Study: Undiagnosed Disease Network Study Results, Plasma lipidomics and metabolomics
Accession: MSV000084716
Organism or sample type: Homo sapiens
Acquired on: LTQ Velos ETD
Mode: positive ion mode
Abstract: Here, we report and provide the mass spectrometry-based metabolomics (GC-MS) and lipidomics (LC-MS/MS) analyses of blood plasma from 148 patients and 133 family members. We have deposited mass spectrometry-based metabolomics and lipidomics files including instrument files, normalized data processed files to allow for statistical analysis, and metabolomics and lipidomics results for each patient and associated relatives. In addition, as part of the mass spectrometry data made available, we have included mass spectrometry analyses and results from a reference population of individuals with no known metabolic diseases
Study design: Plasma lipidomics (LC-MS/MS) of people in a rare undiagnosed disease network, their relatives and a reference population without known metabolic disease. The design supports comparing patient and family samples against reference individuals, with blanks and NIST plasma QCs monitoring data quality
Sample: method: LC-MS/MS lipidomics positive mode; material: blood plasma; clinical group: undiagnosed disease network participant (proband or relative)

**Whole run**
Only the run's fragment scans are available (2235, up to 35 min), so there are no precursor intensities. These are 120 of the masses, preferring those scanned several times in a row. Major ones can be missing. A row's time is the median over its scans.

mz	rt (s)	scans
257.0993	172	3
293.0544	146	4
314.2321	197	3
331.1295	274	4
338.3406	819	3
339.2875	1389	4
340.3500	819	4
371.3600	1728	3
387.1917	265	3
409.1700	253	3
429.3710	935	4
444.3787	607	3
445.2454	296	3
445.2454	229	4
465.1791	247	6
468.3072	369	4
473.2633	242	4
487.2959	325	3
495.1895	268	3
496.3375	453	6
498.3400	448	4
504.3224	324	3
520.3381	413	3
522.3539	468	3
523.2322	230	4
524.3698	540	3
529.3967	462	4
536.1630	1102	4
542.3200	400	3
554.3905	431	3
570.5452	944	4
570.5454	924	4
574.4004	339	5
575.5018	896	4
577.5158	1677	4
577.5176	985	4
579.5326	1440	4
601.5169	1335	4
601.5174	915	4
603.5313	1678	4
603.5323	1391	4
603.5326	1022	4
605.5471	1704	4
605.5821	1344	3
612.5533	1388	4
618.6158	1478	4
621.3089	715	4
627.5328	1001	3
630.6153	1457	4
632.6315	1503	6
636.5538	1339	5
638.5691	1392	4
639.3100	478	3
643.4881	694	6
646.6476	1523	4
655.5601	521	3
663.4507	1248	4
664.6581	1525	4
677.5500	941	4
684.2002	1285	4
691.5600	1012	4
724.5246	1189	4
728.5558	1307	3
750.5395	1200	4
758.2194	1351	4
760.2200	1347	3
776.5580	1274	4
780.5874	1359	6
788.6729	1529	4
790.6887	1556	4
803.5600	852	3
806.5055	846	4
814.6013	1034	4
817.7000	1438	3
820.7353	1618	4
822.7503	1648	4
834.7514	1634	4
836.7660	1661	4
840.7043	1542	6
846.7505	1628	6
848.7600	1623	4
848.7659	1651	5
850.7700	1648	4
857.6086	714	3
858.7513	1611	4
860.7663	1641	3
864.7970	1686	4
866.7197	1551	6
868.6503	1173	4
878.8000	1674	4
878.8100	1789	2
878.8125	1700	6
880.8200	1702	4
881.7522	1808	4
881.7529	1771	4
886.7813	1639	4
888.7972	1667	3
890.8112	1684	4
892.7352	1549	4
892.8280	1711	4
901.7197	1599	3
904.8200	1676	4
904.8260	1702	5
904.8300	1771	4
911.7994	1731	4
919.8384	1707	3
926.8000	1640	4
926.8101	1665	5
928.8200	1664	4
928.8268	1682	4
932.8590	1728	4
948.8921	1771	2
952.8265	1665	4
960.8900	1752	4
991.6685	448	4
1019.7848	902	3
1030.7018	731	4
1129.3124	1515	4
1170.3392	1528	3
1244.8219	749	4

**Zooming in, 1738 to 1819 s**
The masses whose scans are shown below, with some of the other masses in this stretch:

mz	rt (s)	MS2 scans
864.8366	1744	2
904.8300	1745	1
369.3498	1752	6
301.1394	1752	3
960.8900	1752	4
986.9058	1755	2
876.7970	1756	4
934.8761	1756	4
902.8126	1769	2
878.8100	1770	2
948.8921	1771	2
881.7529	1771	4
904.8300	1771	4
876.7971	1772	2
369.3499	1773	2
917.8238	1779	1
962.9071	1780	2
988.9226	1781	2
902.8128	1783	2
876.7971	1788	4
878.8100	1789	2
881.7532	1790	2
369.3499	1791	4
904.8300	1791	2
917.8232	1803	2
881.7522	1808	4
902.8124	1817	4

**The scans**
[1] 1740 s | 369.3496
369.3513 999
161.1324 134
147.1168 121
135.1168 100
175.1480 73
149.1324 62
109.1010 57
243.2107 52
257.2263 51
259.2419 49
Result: The ion is C27H45+. Class: Steroids and steroid derivatives.
Annotated peaks: 109.1010: C8H13+ | 135.1168: C10H15+ | 147.1168: C11H15+ | 149.1324: C11H17+ | 161.1324: C12H17+ | 175.1480: C13H19+ | 243.2107: C18H27+ | 257.2263: C19H29+ | 259.2419: C19H31+ | 369.3513: C27H45+ precursor

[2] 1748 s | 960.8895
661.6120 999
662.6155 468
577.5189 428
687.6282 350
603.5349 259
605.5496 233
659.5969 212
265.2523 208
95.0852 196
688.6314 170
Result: Level 3: TG 58:2 | C61H114O6 | [M+NH4]+.
Annotated peaks: 95.0852: C7H11+ | 265.2523: C18H33O+ | 577.5189: C37H69O4+ | 603.5349: C39H71O4+ | 605.5496: C39H73O4+ | 659.5969: C43H79O4+ | 661.6120: C43H81O4+ | 687.6282: C45H83O4+

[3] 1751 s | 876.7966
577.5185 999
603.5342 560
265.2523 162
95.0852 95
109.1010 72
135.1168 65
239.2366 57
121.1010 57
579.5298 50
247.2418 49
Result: [M+NH4]+ of TG 52:2, C55H102O6 (rule-based lipid annotation). Sum composition; the individual chains are not resolved.
Annotated peaks: 95.0852: C7H11+ | 109.1010: C8H13+ | 121.1010: C9H13+ | 135.1168: C10H15+ | 239.2366: C16H31O+ | 247.2418: C18H31+ | 265.2523: C18H33O+ | 577.5185: C37H69O4+ | 603.5342: C39H71O4+

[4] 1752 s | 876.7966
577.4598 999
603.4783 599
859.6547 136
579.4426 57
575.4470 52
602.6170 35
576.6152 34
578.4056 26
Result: Best ion formula, uncertain: C55H106NO6+. A better scan would help confirm this. Much of the strong signal is not assigned to this ion.

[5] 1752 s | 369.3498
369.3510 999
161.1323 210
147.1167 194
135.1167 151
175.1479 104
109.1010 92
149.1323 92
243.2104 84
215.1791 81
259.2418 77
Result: The ion is C27H45+. Class: Steroids and steroid derivatives.
Annotated peaks: 109.1010: C8H13+ | 135.1167: C10H15+ | 147.1167: C11H15+ | 149.1323: C11H17+ | 161.1323: C12H17+ | 175.1479: C13H19+ | 215.1791: C16H23+ | 243.2104: C18H27+ | 259.2418: C19H31+ | 369.3510: C27H45+ precursor

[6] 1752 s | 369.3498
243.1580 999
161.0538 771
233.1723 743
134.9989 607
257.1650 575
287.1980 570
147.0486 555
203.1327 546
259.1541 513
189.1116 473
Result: The ion is C27H45+. A better scan would help confirm this. Much of the strong signal is not assigned to this ion.

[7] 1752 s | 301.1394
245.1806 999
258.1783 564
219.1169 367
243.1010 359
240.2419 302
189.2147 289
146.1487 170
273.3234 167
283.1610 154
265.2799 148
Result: Best ion formula, uncertain: C16H22NaO4+. A better scan would help confirm this.

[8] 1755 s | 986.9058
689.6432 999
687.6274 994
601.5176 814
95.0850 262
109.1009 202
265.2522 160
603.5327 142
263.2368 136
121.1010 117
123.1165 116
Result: triacylglycerol; TG 60:3; C63H116O6; [M+NH4]+.
Annotated peaks: 95.0850: C7H11+ | 109.1009: C8H13+ | 121.1010: C9H13+ | 123.1165: C9H15+ | 263.2368: C18H31O+ | 265.2522: C18H33O+ | 601.5176: C39H69O4+ | 603.5327: C39H71O4+ | 687.6274: C45H83O4+ | 689.6432: C45H85O4+

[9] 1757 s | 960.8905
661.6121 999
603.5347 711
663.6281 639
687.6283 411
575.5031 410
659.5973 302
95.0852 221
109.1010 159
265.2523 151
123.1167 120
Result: triacylglycerol; TG 58:2; C61H114O6; [M+NH4]+.
Annotated peaks: 95.0852: C7H11+ | 109.1010: C8H13+ | 123.1167: C9H15+ | 265.2523: C18H33O+ | 575.5031: C37H67O4+ | 603.5347: C39H71O4+ | 659.5973: C43H79O4+ | 661.6121: C43H81O4+ | 663.6281: C43H83O4+ | 687.6283: C45H83O4+

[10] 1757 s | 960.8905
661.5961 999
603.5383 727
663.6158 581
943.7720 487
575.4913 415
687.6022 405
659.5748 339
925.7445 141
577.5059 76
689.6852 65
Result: The ion is C61H118NO6+. A better scan would help confirm this.

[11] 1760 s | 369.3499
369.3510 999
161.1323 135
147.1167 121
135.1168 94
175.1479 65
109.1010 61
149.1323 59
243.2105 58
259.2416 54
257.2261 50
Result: The ion is C27H45+. Class: Steroids and steroid derivatives.
Annotated peaks: 109.1010: C8H13+ | 135.1168: C10H15+ | 147.1167: C11H15+ | 149.1323: C11H17+ | 161.1323: C12H17+ | 175.1479: C13H19+ | 243.2105: C18H27+ | 257.2261: C19H29+ | 259.2416: C19H31+ | 369.3510: C27H45+ precursor

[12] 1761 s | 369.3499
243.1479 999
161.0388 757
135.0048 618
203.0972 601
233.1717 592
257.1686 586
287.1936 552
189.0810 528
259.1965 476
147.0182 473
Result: The ion is C27H45+. A better scan would help confirm this. Much of the strong signal is not assigned to this ion.

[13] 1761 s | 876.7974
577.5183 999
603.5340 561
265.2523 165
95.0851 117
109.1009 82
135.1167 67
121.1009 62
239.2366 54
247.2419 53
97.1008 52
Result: triacylglycerol; TG 52:2; C55H102O6; [M+NH4]+. Sum composition; the individual chains are not resolved.
Annotated peaks: 95.0851: C7H11+ | 97.1008: C7H13+ | 109.1009: C8H13+ | 121.1009: C9H13+ | 135.1167: C10H15+ | 239.2366: C16H31O+ | 247.2419: C18H31+ | 265.2523: C18H33O+ | 577.5183: C37H69O4+ | 603.5340: C39H71O4+

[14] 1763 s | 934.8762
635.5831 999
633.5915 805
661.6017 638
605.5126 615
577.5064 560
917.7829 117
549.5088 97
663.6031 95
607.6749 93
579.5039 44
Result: The ion is C59H116NO6+.
Annotated peaks: 577.5064: C36H67NO4+• | 607.6749: C42H87O+ | 661.6017: C42H79NO4+•

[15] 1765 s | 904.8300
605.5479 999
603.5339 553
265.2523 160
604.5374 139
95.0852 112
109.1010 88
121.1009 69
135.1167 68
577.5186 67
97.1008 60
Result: [M+NH4]+ of TG 54:2, C57H106O6 (rule-based lipid annotation). Sum composition; the individual chains are not resolved.
Annotated peaks: 95.0852: C7H11+ | 97.1008: C7H13+ | 109.1010: C8H13+ | 121.1009: C9H13+ | 135.1167: C10H15+ | 265.2523: C18H33O+ | 577.5186: C37H69O4+ | 603.5339: C39H71O4+ | 605.5479: C39H73O4+

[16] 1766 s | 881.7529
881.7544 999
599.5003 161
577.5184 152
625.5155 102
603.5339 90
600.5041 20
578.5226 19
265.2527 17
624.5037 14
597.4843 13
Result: C55H102NaO6+; most likely C55H102O6 as [M+Na]+. No structure assigned. Class: Glycerolipids.
Annotated peaks: 265.2527: C18H33O+ | 597.4843: C37H66NaO4+ | 625.5155: C39H70NaO4+ | 881.7544: C55H102NaO6+ precursor

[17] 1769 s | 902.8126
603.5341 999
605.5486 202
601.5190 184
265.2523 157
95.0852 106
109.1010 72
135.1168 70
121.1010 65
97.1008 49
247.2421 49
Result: triacylglycerol; TG 54:3; C57H104O6; [M+NH4]+.
Annotated peaks: 95.0852: C7H11+ | 97.1008: C7H13+ | 109.1010: C8H13+ | 121.1010: C9H13+ | 135.1168: C10H15+ | 247.2421: C18H31+ | 265.2523: C18H33O+ | 601.5190: C39H69O4+ | 603.5341: C39H71O4+ | 605.5486: C39H73O4+

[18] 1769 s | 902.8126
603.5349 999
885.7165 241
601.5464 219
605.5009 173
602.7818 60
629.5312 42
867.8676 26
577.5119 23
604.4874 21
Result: triacylglycerol; TG 54:3; C57H104O6; [M+NH4]+.
Annotated peaks: 603.5349: C39H71O4+ | 605.5009: C37H67NO5+•

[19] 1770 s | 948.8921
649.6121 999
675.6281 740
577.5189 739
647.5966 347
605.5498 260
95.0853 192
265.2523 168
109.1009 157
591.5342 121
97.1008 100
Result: Level 3: TG 57:1 | C60H114O6 | [M+NH4]+.
Annotated peaks: 95.0853: C7H11+ | 97.1008: C7H13+ | 109.1009: C8H13+ | 265.2523: C18H33O+ | 577.5189: C37H69O4+ | 591.5342: C38H71O4+ | 605.5498: C39H73O4+ | 647.5966: C42H79O4+ | 649.6121: C42H81O4+ | 675.6281: C44H83O4+

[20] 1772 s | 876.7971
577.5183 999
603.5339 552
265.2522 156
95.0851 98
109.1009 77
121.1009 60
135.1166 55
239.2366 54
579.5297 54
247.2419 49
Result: Lipid: TG 52:2 (C55H102O6, [M+NH4]+).
Annotated peaks: 95.0851: C7H11+ | 109.1009: C8H13+ | 121.1009: C9H13+ | 135.1166: C10H15+ | 239.2366: C16H31O+ | 247.2419: C18H31+ | 265.2522: C18H33O+ | 577.5183: C37H69O4+ | 603.5339: C39H71O4+

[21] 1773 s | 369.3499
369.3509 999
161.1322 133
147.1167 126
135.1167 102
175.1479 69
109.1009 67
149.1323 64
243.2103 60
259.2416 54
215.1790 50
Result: The ion is C27H45+. Class: Steroids and steroid derivatives.
Annotated peaks: 109.1009: C8H13+ | 135.1167: C10H15+ | 147.1167: C11H15+ | 149.1323: C11H17+ | 161.1322: C12H17+ | 175.1479: C13H19+ | 215.1790: C16H23+ | 243.2103: C18H27+ | 259.2416: C19H31+ | 369.3509: C27H45+ precursor

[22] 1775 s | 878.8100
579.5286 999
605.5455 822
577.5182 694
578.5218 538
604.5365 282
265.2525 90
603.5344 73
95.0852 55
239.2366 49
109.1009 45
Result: Level 3: TG 52:1 | C55H104O6 | [M+NH4]+.
Annotated peaks: 95.0852: C7H11+ | 109.1009: C8H13+ | 239.2366: C16H31O+ | 265.2525: C18H33O+ | 577.5182: C37H69O4+

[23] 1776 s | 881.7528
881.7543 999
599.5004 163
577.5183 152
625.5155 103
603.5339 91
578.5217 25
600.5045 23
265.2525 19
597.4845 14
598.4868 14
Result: C55H102NaO6+; most likely C55H102O6 as [M+Na]+. No structure assigned. Class: Glycerolipids.
Annotated peaks: 265.2525: C18H33O+ | 597.4845: C37H66NaO4+ | 625.5155: C39H70NaO4+ | 881.7543: C55H102NaO6+ precursor

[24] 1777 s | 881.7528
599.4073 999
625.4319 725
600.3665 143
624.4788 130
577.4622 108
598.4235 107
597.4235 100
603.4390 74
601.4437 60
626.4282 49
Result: The ion is C55H102NaO6+. A better scan would help confirm this.

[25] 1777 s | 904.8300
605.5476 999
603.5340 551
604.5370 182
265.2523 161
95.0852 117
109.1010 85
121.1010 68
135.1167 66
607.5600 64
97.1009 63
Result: triacylglycerol; TG 54:2; C57H106O6; [M+NH4]+.
Annotated peaks: 95.0852: C7H11+ | 97.1009: C7H13+ | 109.1010: C8H13+ | 121.1010: C9H13+ | 135.1167: C10H15+ | 265.2523: C18H33O+ | 603.5340: C39H71O4+ | 605.5476: C39H73O4+

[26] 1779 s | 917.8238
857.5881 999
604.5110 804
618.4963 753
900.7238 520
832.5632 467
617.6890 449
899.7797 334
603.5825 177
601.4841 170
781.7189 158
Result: Best ion formula, uncertain: C57H109N2O6+. Another ion of the same compound would help confirm this.

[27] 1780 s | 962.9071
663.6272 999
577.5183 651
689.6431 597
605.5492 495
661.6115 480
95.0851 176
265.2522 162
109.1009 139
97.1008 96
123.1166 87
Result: Level 3: TG 58:1 | C61H116O6 | [M+NH4]+.
Annotated peaks: 95.0851: C7H11+ | 97.1008: C7H13+ | 109.1009: C8H13+ | 123.1166: C9H15+ | 265.2522: C18H33O+ | 577.5183: C37H69O4+ | 605.5492: C39H73O4+ | 661.6115: C43H81O4+ | 663.6272: C43H83O4+ | 689.6431: C45H85O4+

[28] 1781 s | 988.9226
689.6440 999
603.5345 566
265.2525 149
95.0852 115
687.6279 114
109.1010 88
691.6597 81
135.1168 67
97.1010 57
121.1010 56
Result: [M+NH4]+ of TG 60:2, C63H118O6 (rule-based lipid annotation).
Annotated peaks: 95.0852: C7H11+ | 97.1010: C7H13+ | 109.1010: C8H13+ | 121.1010: C9H13+ | 135.1168: C10H15+ | 265.2525: C18H33O+ | 603.5345: C39H71O4+ | 687.6279: C45H83O4+ | 689.6440: C45H85O4+ | 691.6597: C45H87O4+

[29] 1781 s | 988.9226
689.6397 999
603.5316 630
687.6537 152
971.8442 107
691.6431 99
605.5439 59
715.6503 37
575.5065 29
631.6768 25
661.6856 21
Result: Lipid: TG 60:2 (C63H118O6, [M+NH4]+). Sum composition; the individual chains are not resolved.
Annotated peaks: 603.5316: C39H71O4+ | 687.6537: C45H85NO3+• | 689.6397: C45H85O4+

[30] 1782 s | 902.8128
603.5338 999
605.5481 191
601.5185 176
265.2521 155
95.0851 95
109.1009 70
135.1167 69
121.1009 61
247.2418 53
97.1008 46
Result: Lipid: TG 54:3 (C57H104O6, [M+NH4]+).
Annotated peaks: 95.0851: C7H11+ | 97.1008: C7H13+ | 109.1009: C8H13+ | 121.1009: C9H13+ | 135.1167: C10H15+ | 247.2418: C18H31+ | 265.2521: C18H33O+ | 601.5185: C39H69O4+ | 603.5338: C39H71O4+ | 605.5481: C39H73O4+

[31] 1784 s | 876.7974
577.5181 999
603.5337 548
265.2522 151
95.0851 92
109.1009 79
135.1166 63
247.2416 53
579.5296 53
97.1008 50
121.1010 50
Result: Lipid: TG 52:2 (C55H102O6, [M+NH4]+).
Annotated peaks: 95.0851: C7H11+ | 97.1008: C7H13+ | 109.1009: C8H13+ | 121.1010: C9H13+ | 135.1166: C10H15+ | 247.2416: C18H31+ | 265.2522: C18H33O+ | 577.5181: C37H69O4+ | 603.5337: C39H71O4+

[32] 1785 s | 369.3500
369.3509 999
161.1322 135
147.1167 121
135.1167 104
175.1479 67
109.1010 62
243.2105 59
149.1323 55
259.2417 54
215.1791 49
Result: The ion is C27H45+. Class: Steroids and steroid derivatives.
Annotated peaks: 109.1010: C8H13+ | 135.1167: C10H15+ | 147.1167: C11H15+ | 149.1323: C11H17+ | 161.1322: C12H17+ | 175.1479: C13H19+ | 215.1791: C16H23+ | 243.2105: C18H27+ | 259.2417: C19H31+ | 369.3509: C27H45+ precursor

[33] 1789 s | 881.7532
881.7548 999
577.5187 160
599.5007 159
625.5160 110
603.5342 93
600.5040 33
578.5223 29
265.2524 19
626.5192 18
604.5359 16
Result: C55H102NaO6+; most likely C55H102O6 as [M+Na]+. No structure assigned. Class: Glycerolipids.
Annotated peaks: 265.2524: C18H33O+ | 625.5160: C39H70NaO4+ | 881.7548: C55H102NaO6+ precursor

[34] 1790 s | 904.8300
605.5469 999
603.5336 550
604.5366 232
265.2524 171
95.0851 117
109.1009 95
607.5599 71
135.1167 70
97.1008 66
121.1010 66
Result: Lipid: TG 54:2 (C57H106O6, [M+NH4]+).
Annotated peaks: 95.0851: C7H11+ | 97.1008: C7H13+ | 109.1009: C8H13+ | 121.1010: C9H13+ | 135.1167: C10H15+ | 265.2524: C18H33O+ | 603.5336: C39H71O4+ | 605.5469: C39H73O4+

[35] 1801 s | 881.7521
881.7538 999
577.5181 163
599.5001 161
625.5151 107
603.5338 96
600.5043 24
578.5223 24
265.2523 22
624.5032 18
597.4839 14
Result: C55H102NaO6+; most likely C55H102O6 as [M+Na]+. No structure assigned. Class: Glycerolipids.
Annotated peaks: 265.2523: C18H33O+ | 597.4839: C37H66NaO4+ | 625.5151: C39H70NaO4+ | 881.7538: C55H102NaO6+ precursor

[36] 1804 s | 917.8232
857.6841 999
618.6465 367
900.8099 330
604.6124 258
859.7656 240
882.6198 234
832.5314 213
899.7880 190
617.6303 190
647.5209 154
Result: Best ion formula, uncertain: C57H109N2O6+. Another ion of the same compound would help confirm this.

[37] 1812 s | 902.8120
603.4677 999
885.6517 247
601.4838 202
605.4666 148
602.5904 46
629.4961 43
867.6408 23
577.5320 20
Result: Best ion formula, uncertain: C57H108NO6+. Much of the strong signal is not assigned to this ion.

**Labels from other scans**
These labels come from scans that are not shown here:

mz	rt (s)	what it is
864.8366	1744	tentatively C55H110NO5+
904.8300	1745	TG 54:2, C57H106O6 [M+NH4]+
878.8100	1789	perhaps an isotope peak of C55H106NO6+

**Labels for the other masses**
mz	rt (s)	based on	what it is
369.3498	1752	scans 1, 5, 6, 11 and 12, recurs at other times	C27H45+ (perhaps background, or a peak's tail)
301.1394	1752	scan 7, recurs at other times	tentatively C16H22NaO4+ (perhaps background, or a peak's tail)
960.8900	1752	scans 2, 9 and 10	TG 58:2, C61H114O6 [M+NH4]+
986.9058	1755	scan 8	TG 60:3, C63H116O6 [M+NH4]+
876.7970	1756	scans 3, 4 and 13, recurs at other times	TG 52:2, C55H102O6 [M+NH4]+ (perhaps background, or a peak's tail)
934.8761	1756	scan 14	C59H116NO6+
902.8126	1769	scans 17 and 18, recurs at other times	TG 54:3, C57H104O6 [M+NH4]+ (perhaps background, or a peak's tail)
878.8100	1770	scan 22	TG 52:1, C55H104O6 [M+NH4]+
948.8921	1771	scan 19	TG 57:1, C60H114O6 [M+NH4]+
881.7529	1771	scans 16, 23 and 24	probably C55H102O6 [M+Na]+
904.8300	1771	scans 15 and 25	TG 54:2, C57H106O6 [M+NH4]+
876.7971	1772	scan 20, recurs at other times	TG 52:2, C55H102O6 [M+NH4]+ (perhaps background, or a peak's tail)
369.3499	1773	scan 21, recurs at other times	C27H45+ (perhaps background, or a peak's tail)
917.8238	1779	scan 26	tentatively C57H109N2O6+
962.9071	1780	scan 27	TG 58:1, C61H116O6 [M+NH4]+
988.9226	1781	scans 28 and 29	TG 60:2, C63H118O6 [M+NH4]+
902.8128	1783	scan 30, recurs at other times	TG 54:3, C57H104O6 [M+NH4]+ (perhaps background, or a peak's tail)
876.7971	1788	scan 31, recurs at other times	TG 52:2, C55H102O6 [M+NH4]+ (perhaps background, or a peak's tail)
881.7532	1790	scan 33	probably C55H102O6 [M+Na]+
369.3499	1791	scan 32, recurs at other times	C27H45+ (perhaps background, or a peak's tail)
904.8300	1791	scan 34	TG 54:2, C57H106O6 [M+NH4]+
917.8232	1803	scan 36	tentatively C57H109N2O6+
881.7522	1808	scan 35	probably C55H102O6 [M+Na]+
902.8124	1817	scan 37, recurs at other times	tentatively C57H108NO6+ (the spectrum may be mixed) (perhaps background, or a peak's tail)